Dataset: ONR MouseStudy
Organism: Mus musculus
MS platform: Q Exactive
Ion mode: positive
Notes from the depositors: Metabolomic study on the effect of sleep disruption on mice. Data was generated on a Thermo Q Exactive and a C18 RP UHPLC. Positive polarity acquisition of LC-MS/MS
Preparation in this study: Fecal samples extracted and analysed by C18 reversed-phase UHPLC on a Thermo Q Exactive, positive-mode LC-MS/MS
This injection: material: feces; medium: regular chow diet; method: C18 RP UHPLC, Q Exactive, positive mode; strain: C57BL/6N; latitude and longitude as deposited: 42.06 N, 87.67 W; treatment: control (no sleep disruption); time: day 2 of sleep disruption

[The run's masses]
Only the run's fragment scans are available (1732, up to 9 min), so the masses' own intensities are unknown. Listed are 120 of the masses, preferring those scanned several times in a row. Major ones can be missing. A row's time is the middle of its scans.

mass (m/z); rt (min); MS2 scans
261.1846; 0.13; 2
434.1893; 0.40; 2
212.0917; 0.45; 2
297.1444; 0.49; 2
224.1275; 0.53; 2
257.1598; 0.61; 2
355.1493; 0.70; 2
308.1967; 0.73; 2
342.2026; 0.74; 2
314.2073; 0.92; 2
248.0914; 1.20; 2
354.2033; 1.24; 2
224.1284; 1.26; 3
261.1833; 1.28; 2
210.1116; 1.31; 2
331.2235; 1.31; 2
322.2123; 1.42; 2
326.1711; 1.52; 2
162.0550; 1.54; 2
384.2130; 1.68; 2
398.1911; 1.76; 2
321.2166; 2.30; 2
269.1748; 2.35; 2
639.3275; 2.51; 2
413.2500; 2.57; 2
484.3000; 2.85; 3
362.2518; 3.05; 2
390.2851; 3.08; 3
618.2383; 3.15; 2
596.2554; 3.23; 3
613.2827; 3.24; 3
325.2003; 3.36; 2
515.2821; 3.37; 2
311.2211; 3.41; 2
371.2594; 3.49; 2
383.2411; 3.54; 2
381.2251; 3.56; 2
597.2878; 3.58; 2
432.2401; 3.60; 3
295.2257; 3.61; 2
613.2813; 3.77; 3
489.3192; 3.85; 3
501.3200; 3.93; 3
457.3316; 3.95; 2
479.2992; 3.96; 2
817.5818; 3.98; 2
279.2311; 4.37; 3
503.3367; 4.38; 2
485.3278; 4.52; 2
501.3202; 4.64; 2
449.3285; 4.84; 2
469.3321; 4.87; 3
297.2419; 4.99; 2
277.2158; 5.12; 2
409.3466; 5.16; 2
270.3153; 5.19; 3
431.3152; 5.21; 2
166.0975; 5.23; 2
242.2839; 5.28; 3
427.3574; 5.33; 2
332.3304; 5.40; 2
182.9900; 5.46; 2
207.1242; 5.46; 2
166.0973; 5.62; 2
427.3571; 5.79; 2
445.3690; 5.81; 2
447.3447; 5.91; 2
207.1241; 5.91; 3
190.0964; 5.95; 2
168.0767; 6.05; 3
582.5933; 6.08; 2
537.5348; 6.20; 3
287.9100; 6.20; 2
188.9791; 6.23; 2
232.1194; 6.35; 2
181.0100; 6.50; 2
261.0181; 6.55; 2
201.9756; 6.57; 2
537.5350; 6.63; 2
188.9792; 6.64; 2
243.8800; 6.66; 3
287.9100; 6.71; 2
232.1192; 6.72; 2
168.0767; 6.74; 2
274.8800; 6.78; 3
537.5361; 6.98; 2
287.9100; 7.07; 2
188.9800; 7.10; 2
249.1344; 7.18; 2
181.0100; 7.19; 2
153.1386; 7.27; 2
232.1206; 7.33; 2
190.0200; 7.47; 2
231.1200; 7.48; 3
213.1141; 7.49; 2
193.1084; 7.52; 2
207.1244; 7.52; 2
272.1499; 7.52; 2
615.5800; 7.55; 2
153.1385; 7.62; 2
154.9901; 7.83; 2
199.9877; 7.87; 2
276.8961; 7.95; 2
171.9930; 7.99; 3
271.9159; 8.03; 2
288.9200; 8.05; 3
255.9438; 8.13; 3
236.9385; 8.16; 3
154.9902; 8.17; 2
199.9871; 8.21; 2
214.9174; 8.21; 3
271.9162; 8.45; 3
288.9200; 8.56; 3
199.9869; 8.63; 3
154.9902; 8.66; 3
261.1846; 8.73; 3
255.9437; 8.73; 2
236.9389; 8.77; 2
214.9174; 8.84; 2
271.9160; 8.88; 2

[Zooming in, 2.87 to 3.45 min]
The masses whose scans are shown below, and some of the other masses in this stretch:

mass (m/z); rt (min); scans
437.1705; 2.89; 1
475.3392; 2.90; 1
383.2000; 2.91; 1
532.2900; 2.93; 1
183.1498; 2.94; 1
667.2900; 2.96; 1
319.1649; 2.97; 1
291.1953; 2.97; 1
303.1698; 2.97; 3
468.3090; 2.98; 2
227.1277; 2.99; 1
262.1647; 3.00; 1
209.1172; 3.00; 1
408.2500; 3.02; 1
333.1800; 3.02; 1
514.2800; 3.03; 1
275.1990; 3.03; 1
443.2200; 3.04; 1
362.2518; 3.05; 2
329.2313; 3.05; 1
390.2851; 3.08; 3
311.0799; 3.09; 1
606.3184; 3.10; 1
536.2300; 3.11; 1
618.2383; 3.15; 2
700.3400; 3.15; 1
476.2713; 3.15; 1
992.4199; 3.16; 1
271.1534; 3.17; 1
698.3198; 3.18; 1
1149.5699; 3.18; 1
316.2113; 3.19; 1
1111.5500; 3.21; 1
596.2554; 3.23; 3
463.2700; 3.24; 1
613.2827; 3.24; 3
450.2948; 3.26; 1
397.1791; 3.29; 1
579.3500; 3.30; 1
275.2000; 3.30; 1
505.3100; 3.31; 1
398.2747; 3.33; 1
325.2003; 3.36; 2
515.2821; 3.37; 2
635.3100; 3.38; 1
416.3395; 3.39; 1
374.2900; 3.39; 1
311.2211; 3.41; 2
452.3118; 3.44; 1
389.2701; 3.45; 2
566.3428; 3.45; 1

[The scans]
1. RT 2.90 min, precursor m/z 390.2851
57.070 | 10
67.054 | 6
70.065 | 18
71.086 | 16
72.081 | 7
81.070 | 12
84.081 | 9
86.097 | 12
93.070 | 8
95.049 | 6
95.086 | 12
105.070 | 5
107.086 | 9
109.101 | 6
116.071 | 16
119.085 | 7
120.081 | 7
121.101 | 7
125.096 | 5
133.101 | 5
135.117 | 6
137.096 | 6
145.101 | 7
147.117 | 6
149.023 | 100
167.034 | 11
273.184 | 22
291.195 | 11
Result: Best ion formula, uncertain: C20H40NO6+. A better scan would help confirm this. Confidence 0.70.
Peaks:
  57.070 C4H9+
  67.054 C5H7+
  70.065 C4H8N+
  71.086 C5H11+
  72.081 C4H10N+
  81.070 C6H9+
  84.081 C5H10N+
  86.097 C5H12N+
  93.070 C7H9+
  95.049 C6H7O+
  95.086 C7H11+
  105.070 C8H9+
  107.086 C8H11+
  109.101 C8H13+
  116.071 C5H10NO2+
  119.085 C9H11+
  120.081 C8H10N+
  125.096 C8H13O+
  133.101 C10H13+
  135.117 C10H15+
  137.096 C9H13O+
  145.101 C11H13+
  147.117 C11H15+
  149.023 C8H5O3+
  167.034 C8H7O4+
  273.184 C18H25O2+
  291.195 C18H27O3+

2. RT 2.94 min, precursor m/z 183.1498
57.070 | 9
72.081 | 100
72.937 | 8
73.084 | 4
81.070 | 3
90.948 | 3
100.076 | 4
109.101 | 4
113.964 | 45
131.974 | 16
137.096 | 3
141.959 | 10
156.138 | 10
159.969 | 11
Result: Likely formula C10H18N2O ([M+H]+, ion C10H19N2O+). Confidence 0.96.
Peaks:
  57.070 C4H9+
  72.081 C4H10N+
  109.101 C8H13+ loss of C2H6N2O
  156.138 C9H18NO+ loss of HCN

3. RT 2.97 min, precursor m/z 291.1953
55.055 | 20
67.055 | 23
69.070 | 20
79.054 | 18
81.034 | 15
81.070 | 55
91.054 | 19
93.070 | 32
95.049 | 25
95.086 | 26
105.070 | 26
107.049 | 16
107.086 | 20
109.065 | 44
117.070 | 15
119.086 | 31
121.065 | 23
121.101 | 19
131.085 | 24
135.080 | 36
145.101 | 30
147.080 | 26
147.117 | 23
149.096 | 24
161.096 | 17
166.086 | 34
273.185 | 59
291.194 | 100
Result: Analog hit: FA 18:3;O2 | [M+H-H2O]+ | delta -2.0157 | -H2. That gives C18H27O3+. The link is tentative.
Peaks:
  55.055 C4H7+
  67.055 C5H7+
  69.070 C5H9+
  79.054 C6H7+
  81.034 C5H5O+
  81.070 C6H9+
  91.054 C7H7+
  93.070 C7H9+
  95.049 C6H7O+
  95.086 C7H11+
  105.070 C8H9+
  107.049 C7H7O+
  107.086 C8H11+
  109.065 C7H9O+
  117.070 C9H9+
  119.086 C9H11+
  121.065 C8H9O+
  131.085 C10H11+
  135.080 C9H11O+
  145.101 C11H13+
  147.080 C10H11O+
  147.117 C11H15+
  149.096 C10H13O+
  161.096 C11H13O+
  273.185 C18H25O2+ loss of H2O
  291.194 C18H27O3+ precursor

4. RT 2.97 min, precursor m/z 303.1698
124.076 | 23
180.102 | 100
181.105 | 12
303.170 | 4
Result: Best ion formula, uncertain: C17H23N2O3+. Confidence 0.53.
Peaks:
  124.076 C7H10NO+
  180.102 C10H14NO2+
  303.170 C17H23N2O3+ precursor

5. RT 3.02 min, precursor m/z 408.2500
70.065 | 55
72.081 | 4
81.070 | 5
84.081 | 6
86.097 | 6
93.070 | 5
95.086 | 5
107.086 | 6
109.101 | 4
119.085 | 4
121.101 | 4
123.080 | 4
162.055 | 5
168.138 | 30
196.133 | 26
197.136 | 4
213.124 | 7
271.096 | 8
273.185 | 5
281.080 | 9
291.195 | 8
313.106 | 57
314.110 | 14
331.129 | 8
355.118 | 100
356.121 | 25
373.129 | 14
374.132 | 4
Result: Best ion formula, uncertain: C21H34N3O5+. A better scan would help confirm this. Some main peaks are unassigned, so the spectrum may be mixed.

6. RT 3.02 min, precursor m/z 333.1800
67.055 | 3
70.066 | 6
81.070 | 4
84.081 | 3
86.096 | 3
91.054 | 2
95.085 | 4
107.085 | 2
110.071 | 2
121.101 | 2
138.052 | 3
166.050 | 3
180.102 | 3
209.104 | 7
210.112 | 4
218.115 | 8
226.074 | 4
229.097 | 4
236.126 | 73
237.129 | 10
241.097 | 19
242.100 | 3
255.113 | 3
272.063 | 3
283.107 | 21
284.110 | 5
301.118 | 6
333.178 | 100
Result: Likely formula C16H26N2O4 ([M+Na]+, ion C16H26N2NaO4+). Confidence 0.99.
Peaks:
  67.055 C5H7+
  70.066 C4H8N+
  81.070 C6H9+
  95.085 C7H11+
  209.104 C11H15NO3+•
  210.112 C11H16NO3+
  218.115 C11H17NNaO2+
  236.126 C11H19NNaO3+ loss of C5H7NO
  333.178 C16H26N2NaO4+ precursor

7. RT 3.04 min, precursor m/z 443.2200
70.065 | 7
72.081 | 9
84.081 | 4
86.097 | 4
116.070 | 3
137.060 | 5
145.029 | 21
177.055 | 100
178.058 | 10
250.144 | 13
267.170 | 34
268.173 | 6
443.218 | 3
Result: Ion formula C24H31N2O6+; adduct and structure open. Confidence 0.98. Class: Cinnamic acids and derivatives.
Peaks:
  70.065 C4H8N+
  72.081 C4H10N+
  137.060 C8H9O2+
  145.029 C9H5O2+
  177.055 C10H9O3+
  250.144 C14H20NO3+
  267.170 C14H23N2O3+
  443.218 C24H31N2O6+ precursor

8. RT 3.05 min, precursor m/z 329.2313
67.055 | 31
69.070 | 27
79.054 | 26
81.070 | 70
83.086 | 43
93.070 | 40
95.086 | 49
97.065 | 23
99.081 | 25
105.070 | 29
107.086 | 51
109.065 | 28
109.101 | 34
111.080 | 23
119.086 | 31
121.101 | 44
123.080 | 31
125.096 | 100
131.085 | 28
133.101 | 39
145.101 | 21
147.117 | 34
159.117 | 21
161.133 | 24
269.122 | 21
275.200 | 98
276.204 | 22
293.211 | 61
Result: Ion formula C18H33O5+; adduct and structure open. Confidence 1.00.
Peaks:
  67.055 C5H7+
  69.070 C5H9+
  79.054 C6H7+
  81.070 C6H9+
  83.086 C6H11+
  93.070 C7H9+
  95.086 C7H11+
  97.065 C6H9O+
  99.081 C6H11O+
  105.070 C8H9+
  107.086 C8H11+
  109.065 C7H9O+
  109.101 C8H13+
  111.080 C7H11O+
  119.086 C9H11+
  123.080 C8H11O+
  125.096 C8H13O+
  131.085 C10H11+
  133.101 C10H13+
  145.101 C11H13+
  147.117 C11H15+
  159.117 C12H15+
  161.133 C12H17+
  275.200 C18H27O2+ loss of 3 H2O
  293.211 C18H29O3+ loss of 2 H2O

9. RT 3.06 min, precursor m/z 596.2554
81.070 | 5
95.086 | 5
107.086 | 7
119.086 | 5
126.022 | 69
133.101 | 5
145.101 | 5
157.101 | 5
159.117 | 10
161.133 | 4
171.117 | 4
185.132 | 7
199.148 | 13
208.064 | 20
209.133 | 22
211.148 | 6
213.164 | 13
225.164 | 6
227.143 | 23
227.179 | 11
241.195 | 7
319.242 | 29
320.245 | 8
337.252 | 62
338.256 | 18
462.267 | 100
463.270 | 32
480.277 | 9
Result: Tentatively 3-Sulfocholyltaurine, CC(CCC(=O)NCCS(=O)(=O)O)C1CCC2C3C(O)CC4CC(OS(=O)(=O)O)CCC4(C)C3CC(O)C12C or a related isomer (C26H45NO10S2, [M+H]+). Confidence 0.52. Class: Steroids and steroid derivatives.
Peaks:
  81.070 C6H9+
  95.086 C7H11+
  107.086 C8H11+
  119.086 C9H11+
  126.022 C2H8NO3S+
  133.101 C10H13+
  145.101 C11H13+
  157.101 C12H13+
  159.117 C12H15+
  161.133 C12H17+
  171.117 C13H15+
  185.132 C14H17+
  199.148 C15H19+
  208.064 C7H14NO4S+
  209.133 C16H17+
  211.148 C16H19+
  213.164 C16H21+
  225.164 C17H21+
  227.143 C16H19O+
  227.179 C17H23+
  241.195 C18H25+
  319.242 C24H31+
  337.252 C24H33O+
  462.267 C22H40NO9+
Possible structures for C26H45NO10S2 [M+H]+ (probability):
  0.40 3-Sulfocholyltaurine, CC(CCC(=O)NCCS(=O)(=O)O)C1CCC2C3C(O)CC4CC(OS(=O)(=O)O)CCC4(C)C3CC(O)C12C
  0.13 CC(CCC(=O)NCCS(=O)(=O)O)C1CCC2C3C(OS(=O)(=O)O)CC4CC(O)CCC4(C)C3CC(O)C12C
  0.06 CC(CCC(=O)NCCS(=O)(=O)O)C1CCC2C3C(OS(=O)(=O)O)C(O)C4CC(O)CCC4(C)C3CCC12C
  0.41 not listed

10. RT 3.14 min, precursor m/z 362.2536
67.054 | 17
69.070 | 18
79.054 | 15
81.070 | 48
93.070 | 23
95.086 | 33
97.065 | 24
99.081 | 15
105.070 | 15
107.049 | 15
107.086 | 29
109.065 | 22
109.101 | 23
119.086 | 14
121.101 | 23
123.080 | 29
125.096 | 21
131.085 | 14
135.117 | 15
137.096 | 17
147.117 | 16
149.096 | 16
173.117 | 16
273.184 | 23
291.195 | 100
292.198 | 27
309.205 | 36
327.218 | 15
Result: Likely formula C18H32O6 ([M+NH4]+, ion C18H36NO6+). Confidence 0.97.
Peaks:
  67.054 C5H7+
  69.070 C5H9+
  79.054 C6H7+
  81.070 C6H9+
  93.070 C7H9+
  95.086 C7H11+
  97.065 C6H9O+
  99.081 C6H11O+
  105.070 C8H9+
  107.049 C7H7O+
  107.086 C8H11+
  109.065 C7H9O+
  109.101 C8H13+
  119.086 C9H11+
  123.080 C8H11O+
  125.096 C8H13O+
  131.085 C10H11+
  135.117 C10H15+
  137.096 C9H13O+
  147.117 C11H15+
  149.096 C10H13O+
  173.117 C9H17O3+
  273.184 C18H25O2+
  291.195 C18H27O3+
  309.205 C18H29O4+ loss of 2 H2O + NH3
  327.218 C18H31O5+ loss of H2O + NH3
Possible structures for C18H32O6 [M+NH4]+ (probability):
  0.12 delta14-10-PhytoF, CCC(O)C=CC1OC(C(O)CCCCCCCC(=O)O)CC1O
  0.06 delta14-9-PhytoF, CCC(O)C=CC(O)C1CC(O)C(CCCCCCCC(=O)O)O1
  0.06 FA 18:2+4O, CCC(O)C1CC(O)C(C=CC(O)CCCCCCCC(=O)O)O1
  0.05 delta10-13-PhytoF, CCC1OC(C(O)C=CC(O)CCCCCCCC(=O)O)CC1O
  0.71 not listed

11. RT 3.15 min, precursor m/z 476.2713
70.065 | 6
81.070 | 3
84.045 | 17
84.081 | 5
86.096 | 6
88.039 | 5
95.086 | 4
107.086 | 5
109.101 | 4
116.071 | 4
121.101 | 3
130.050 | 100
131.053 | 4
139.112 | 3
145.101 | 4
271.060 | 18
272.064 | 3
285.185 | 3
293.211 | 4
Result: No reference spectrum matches. No formula scored well. Low-mass fragments fit 130.050 C5H8NO3+, 86.096 C5H12N+, 84.045 C4H6NO+, 70.065 C4H8N+. Possible markers: 84.045 (glutamate or glutamine fragment).

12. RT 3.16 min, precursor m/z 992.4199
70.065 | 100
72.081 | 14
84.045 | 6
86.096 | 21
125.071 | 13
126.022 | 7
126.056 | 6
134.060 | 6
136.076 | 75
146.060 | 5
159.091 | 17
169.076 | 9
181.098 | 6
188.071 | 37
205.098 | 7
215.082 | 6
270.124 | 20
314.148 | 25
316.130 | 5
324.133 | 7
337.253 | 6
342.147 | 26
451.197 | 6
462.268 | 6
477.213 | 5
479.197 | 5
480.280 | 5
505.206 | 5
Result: Legumenin, CC(C)C1NC(=O)C2NC(=O)C(Cc3ccc(O)cc3)NC(=O)C3CCCN3C(=O)C3CC(Oc4ccc(cc4)CC(NC1=O)C(=O)NC(C(C)O)C(=O)NC(C(=O)O)Cc1cn2c2ccccc12)C(=O)N3 or a close isomer (C50H57N9O13, [M+H]+). Confidence 0.91.
Peaks:
  70.065 C4H8N+
  72.081 C4H10N+
  84.045 C4H6NO+
  86.096 C5H12N+
  125.071 C6H9N2O+
  126.056 C6H8NO2+
  134.060 C8H8NO+
  136.076 C8H10NO+
  146.060 C9H8NO+
  159.091 C10H11N2+
  169.076 C11H9N2+
  181.098 C9H13N2O2+
  188.071 C11H10NO2+
  205.098 C11H13N2O2+
  215.082 C12H11N2O2+
  270.124 C15H16N3O2+
  337.253 C24H33O+
Possible structures for C50H57N9O13 [M+H]+ (probability):
  0.39 Legumenin, CC(C)C1NC(=O)C2NC(=O)C(Cc3ccc(O)cc3)NC(=O)C3CCCN3C(=O)C3CC(Oc4ccc(cc4)CC(NC1=O)C(=O)NC(C(C)O)C(=O)NC(C(=O)O)Cc1cn2c2ccccc12)C(=O)N3
  0.61 not listed

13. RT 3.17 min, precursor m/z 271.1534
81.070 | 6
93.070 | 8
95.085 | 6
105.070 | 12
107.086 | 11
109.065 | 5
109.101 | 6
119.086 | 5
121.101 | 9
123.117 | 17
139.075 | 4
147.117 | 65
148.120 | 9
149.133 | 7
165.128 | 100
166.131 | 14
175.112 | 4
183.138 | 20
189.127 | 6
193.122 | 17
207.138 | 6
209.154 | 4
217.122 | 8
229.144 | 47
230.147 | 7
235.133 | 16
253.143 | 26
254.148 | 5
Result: Ion formula C14H23O5+; adduct and structure open. Confidence 1.00.
Peaks:
  81.070 C6H9+
  93.070 C7H9+
  95.085 C7H11+
  105.070 C8H9+
  107.086 C8H11+
  109.065 C7H9O+
  109.101 C8H13+
  119.086 C9H11+
  123.117 C9H15+
  139.075 C8H11O2+
  147.117 C11H15+
  149.133 C11H17+
  165.128 C11H17O+
  175.112 C12H15O+
  183.138 C11H19O2+ loss of C3H4O3
  189.127 C13H17O+
  193.122 C12H17O2+ loss of C2H6O3
  207.138 C13H19O2+ loss of CH2O2 + H2O
  209.154 C13H21O2+ loss of CH2O3
  217.122 C14H17O2+ loss of 3 H2O
  229.144 C12H21O4+ loss of C2H2O
  235.133 C14H19O3+ loss of 2 H2O
  253.143 C14H21O4+ loss of H2O

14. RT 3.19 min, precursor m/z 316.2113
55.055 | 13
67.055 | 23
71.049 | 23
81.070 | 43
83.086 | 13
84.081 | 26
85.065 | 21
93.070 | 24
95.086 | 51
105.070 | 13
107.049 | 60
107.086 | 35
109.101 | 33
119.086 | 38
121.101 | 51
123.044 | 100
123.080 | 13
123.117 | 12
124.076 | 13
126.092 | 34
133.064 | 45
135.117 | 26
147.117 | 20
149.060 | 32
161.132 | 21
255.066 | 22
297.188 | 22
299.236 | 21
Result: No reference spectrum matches. No formula scored well. Low-mass fragments fit 161.132 C12H17+, 147.117 C11H15+, 135.117 C10H15+, 123.117 C9H15+, 119.086 C9H11+, 109.101 C8H13+, 107.086 C8H11+, 105.070 C8H9+, 95.086 C7H11+, 93.070 C7H9+, 84.081 C5H10N+, 83.086 C6H11+, 81.070 C6H9+, 67.055 C5H7+, 55.055 C4H7+. Possible markers: 84.081 (lysine or pipecolate immonium).

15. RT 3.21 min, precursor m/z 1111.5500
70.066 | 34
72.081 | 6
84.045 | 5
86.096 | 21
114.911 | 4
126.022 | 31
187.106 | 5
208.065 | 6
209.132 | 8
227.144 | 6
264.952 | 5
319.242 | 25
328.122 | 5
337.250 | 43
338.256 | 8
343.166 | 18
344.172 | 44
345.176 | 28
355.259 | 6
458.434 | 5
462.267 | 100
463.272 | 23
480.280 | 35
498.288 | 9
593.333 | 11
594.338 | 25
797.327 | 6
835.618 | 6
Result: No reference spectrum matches. No formula scored well. Low-mass fragments fit 86.096 C5H12N+, 84.045 C4H6NO+, 72.081 C4H10N+, 70.066 C4H8N+. Possible markers: 86.096 (leucine or isoleucine immonium), 70.066 (proline immonium).

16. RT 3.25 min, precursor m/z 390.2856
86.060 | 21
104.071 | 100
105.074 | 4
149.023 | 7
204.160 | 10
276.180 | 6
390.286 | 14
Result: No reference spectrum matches. Formula candidates: C20H40NO6+ 0.71. If C20H40NO6+: assigned ions: 276.180 C13H26NO5+, 204.160 C10H22NO3+, 149.023 C8H5O3+, 104.071 C4H10NO2+, 86.060 C4H8NO+.

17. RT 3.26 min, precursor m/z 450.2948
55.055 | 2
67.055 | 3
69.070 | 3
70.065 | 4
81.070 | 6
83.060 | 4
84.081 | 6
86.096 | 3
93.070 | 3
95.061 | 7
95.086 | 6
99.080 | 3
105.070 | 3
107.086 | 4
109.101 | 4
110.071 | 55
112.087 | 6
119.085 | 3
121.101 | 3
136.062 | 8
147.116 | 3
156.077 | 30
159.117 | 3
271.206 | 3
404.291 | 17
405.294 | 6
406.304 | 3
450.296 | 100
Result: Likely formula C24H39N3O5 ([M+H]+, ion C24H40N3O5+). Confidence 0.74. Class: Carboxylic acids and derivatives.
Peaks:
  55.055 C4H7+
  67.055 C5H7+
  69.070 C5H9+
  70.065 C4H8N+
  81.070 C6H9+
  83.060 C4H7N2+
  84.081 C5H10N+
  86.096 C5H12N+
  93.070 C7H9+
  95.061 C5H7N2+
  95.086 C7H11+
  99.080 C6H11O+
  105.070 C8H9+
  107.086 C8H11+
  109.101 C8H13+
  110.071 C5H8N3+
  112.087 C5H10N3+
  119.085 C9H11+
  147.116 C11H15+
  156.077 C6H10N3O2+
  159.117 C12H15+
  271.206 C19H27O+
  404.291 C23H38N3O3+ loss of CH2O2
  406.304 C23H40N3O3+ loss of CO2
  450.296 C24H40N3O5+ precursor

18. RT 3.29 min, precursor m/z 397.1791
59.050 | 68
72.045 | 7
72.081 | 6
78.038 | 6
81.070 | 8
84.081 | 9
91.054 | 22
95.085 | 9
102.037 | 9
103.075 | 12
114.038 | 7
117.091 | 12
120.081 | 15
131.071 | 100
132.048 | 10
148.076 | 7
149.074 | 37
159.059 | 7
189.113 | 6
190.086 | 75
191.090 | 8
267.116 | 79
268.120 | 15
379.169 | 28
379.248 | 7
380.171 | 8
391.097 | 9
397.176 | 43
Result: Likely formula C19H28N2O5S ([M+H]+, ion C19H29N2O5S+). Confidence 0.96.
Peaks:
  59.050 C3H7O+
  72.045 C3H6NO+
  72.081 C4H10N+
  78.038 C2H8NS+
  81.070 C6H9+
  84.081 C5H10N+
  91.054 C7H7+
  95.085 C7H11+
  102.037 C4H8NS+
  103.075 C5H11O2+
  114.038 C5H8NS+
  117.091 C6H13O2+
  120.081 C8H10N+
  131.071 C6H11O3+
  132.048 C5H10NOS+
  148.076 C9H10NO+
  149.074 C5H13N2OS+
  159.059 C6H11N2OS+
  189.113 C9H17O4+
  190.086 C11H12NO2+
  267.116 C13H19N2O2S+
  379.169 C19H27N2O4S+ loss of H2O
  397.176 C19H29N2O5S+ precursor
Possible structures for C19H28N2O5S [M+H]+ (probability):
  0.21 CC(C)(CO)C(O)C(=O)NCCC(=O)NCCSC(=O)Cc1ccccc1 (in silico)
  0.79 not listed

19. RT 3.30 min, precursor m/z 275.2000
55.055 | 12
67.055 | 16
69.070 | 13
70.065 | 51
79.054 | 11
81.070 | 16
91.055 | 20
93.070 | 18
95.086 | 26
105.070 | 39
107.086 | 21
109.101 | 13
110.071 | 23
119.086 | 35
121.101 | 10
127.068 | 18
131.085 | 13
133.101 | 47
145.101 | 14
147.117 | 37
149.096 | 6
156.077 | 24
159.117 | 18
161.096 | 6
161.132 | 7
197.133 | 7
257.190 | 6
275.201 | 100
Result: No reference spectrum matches. No formula scored well. Losses from the precursor: H2O to 257.190. Low-mass fragments fit 161.132 C12H17+, 159.117 C12H15+, 147.117 C11H15+, 145.101 C11H13+, 133.101 C10H13+, 131.085 C10H11+, 119.086 C9H11+, 109.101 C8H13+, 107.086 C8H11+, 105.070 C8H9+, 95.086 C7H11+, 93.070 C7H9+, 91.055 C7H7+, 81.070 C6H9+, 79.054 C6H7+, 70.065 C4H8N+, 69.070 C5H9+, 67.055 C5H7+, 55.055 C4H7+. Possible markers: 91.055 (benzyl or tropylium), 70.065 (proline immonium).

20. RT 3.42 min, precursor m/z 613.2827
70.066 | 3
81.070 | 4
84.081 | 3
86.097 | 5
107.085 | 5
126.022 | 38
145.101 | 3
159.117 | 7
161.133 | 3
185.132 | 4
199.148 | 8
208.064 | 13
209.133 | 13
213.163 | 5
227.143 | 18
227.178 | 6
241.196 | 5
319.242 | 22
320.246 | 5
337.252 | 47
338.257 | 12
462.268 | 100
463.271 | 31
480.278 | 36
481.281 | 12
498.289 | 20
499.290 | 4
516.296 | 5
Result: This mass peaks at the same time as that of scan 9, and the two masses fit one molecule, C26H45NO10S2, as [M+H]+ there and [M+NH4]+ here. Tentatively 3-Sulfocholyltaurine, CC(CCC(=O)NCCS(=O)(=O)O)C1CCC2C3C(O)CC4CC(OS(=O)(=O)O)CCC4(C)C3CC(O)C12C or a related isomer (C26H45NO10S2, [M+NH4]+). Confidence 0.52.
Peaks:
  86.097 C5H12N+
  107.085 C8H11+
  126.022 C2H8NO3S+
  159.117 C12H15+
  185.132 C14H17+
  199.148 C15H19+
  208.064 C7H14NO4S+
  213.163 C16H21+
  227.143 C16H19O+
  227.178 C17H23+
  241.196 C18H25+
  462.268 C22H40NO9+
  480.278 C22H42NO10+
  498.289 C23H48NO6S2+
Possible structures for C26H45NO10S2 [M+NH4]+ (probability):
  0.28 3-Sulfocholyltaurine, CC(CCC(=O)NCCS(=O)(=O)O)C1CCC2C3C(O)CC4CC(OS(=O)(=O)O)CCC4(C)C3CC(O)C12C
  0.14 CC(CCC(=O)NCCS(=O)(=O)O)C1CCC2C3C(OS(=O)(=O)O)CC4CC(O)CCC4(C)C3CC(O)C12C
  0.03 CC(CCC(=O)NCCS(=O)(=O)O)C1CCC2C3C(O)CC4CC(O)CCC4(C)C3CC(OS(=O)(=O)O)C12C (in silico)
  0.55 not listed

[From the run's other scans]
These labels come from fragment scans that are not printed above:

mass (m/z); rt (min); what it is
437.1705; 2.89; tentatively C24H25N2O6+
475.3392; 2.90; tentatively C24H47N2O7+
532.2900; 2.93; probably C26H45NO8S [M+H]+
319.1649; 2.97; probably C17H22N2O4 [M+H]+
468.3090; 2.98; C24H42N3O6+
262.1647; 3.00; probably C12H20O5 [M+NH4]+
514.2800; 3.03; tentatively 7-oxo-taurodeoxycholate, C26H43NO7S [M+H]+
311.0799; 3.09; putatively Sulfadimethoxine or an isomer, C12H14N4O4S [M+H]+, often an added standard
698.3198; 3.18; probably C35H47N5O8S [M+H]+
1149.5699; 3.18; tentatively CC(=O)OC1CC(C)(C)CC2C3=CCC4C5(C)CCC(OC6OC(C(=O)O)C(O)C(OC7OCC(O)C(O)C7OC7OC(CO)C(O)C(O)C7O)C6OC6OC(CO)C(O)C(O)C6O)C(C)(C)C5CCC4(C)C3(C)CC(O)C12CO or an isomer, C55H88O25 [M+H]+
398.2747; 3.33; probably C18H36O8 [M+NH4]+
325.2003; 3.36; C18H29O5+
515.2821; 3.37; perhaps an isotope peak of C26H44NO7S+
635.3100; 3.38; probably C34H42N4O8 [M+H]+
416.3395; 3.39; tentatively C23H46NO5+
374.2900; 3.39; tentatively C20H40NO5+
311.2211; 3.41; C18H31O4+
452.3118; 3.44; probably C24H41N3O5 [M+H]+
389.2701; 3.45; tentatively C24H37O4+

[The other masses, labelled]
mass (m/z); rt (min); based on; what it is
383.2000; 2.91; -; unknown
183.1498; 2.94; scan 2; probably C10H18N2O [M+H]+
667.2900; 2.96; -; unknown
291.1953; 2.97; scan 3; C18H27O3+
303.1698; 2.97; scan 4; tentatively C17H23N2O3+
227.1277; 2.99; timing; probably [M+H-H2O]+ of the molecule that gives 262.1647 (C12H20O5)
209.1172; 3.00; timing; probably [M+H-2H2O]+ of the molecule that gives 262.1647 (C12H20O5)
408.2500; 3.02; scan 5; tentatively C21H34N3O5+ (the spectrum may be mixed)
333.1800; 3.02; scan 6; probably C16H26N2O4 [M+Na]+
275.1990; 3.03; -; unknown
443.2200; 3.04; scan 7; C24H31N2O6+
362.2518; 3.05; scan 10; probably C18H32O6 [M+NH4]+
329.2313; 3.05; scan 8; C18H33O5+
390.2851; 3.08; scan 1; tentatively C20H40NO6+
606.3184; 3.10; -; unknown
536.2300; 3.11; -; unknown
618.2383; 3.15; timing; probably [M+Na]+ of the molecule that gives 596.2554 (tentatively 3-Sulfocholyltaurine or an isomer)
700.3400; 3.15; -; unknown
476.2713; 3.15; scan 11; unknown
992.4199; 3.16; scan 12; Legumenin or an isomer, C50H57N9O13 [M+H]+
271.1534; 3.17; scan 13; C14H23O5+
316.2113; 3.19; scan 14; unknown
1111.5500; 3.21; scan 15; unknown
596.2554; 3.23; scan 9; tentatively 3-Sulfocholyltaurine or an isomer, C26H45NO10S2 [M+H]+
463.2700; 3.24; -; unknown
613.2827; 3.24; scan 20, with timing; probably [M+NH4]+ of the molecule that gives 596.2554 (tentatively 3-Sulfocholyltaurine or an isomer)
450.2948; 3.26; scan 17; probably C24H39N3O5 [M+H]+
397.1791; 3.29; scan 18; probably C19H28N2O5S [M+H]+
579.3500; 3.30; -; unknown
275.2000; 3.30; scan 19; unknown
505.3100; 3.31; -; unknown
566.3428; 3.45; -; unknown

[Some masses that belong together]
- At 3.00 min, 3 masses probably come from one molecule, C12H20O5: 262.1647 [M+NH4]+, 227.1277 [M+H-H2O]+ and 209.1172 [M+H-2H2O]+.
- At 3.23 min, 3 masses probably come from one molecule, tentatively 3-Sulfocholyltaurine or an isomer (C26H45NO10S2): 596.2554 [M+H]+, 618.2383 [M+Na]+ and 613.2827 [M+NH4]+.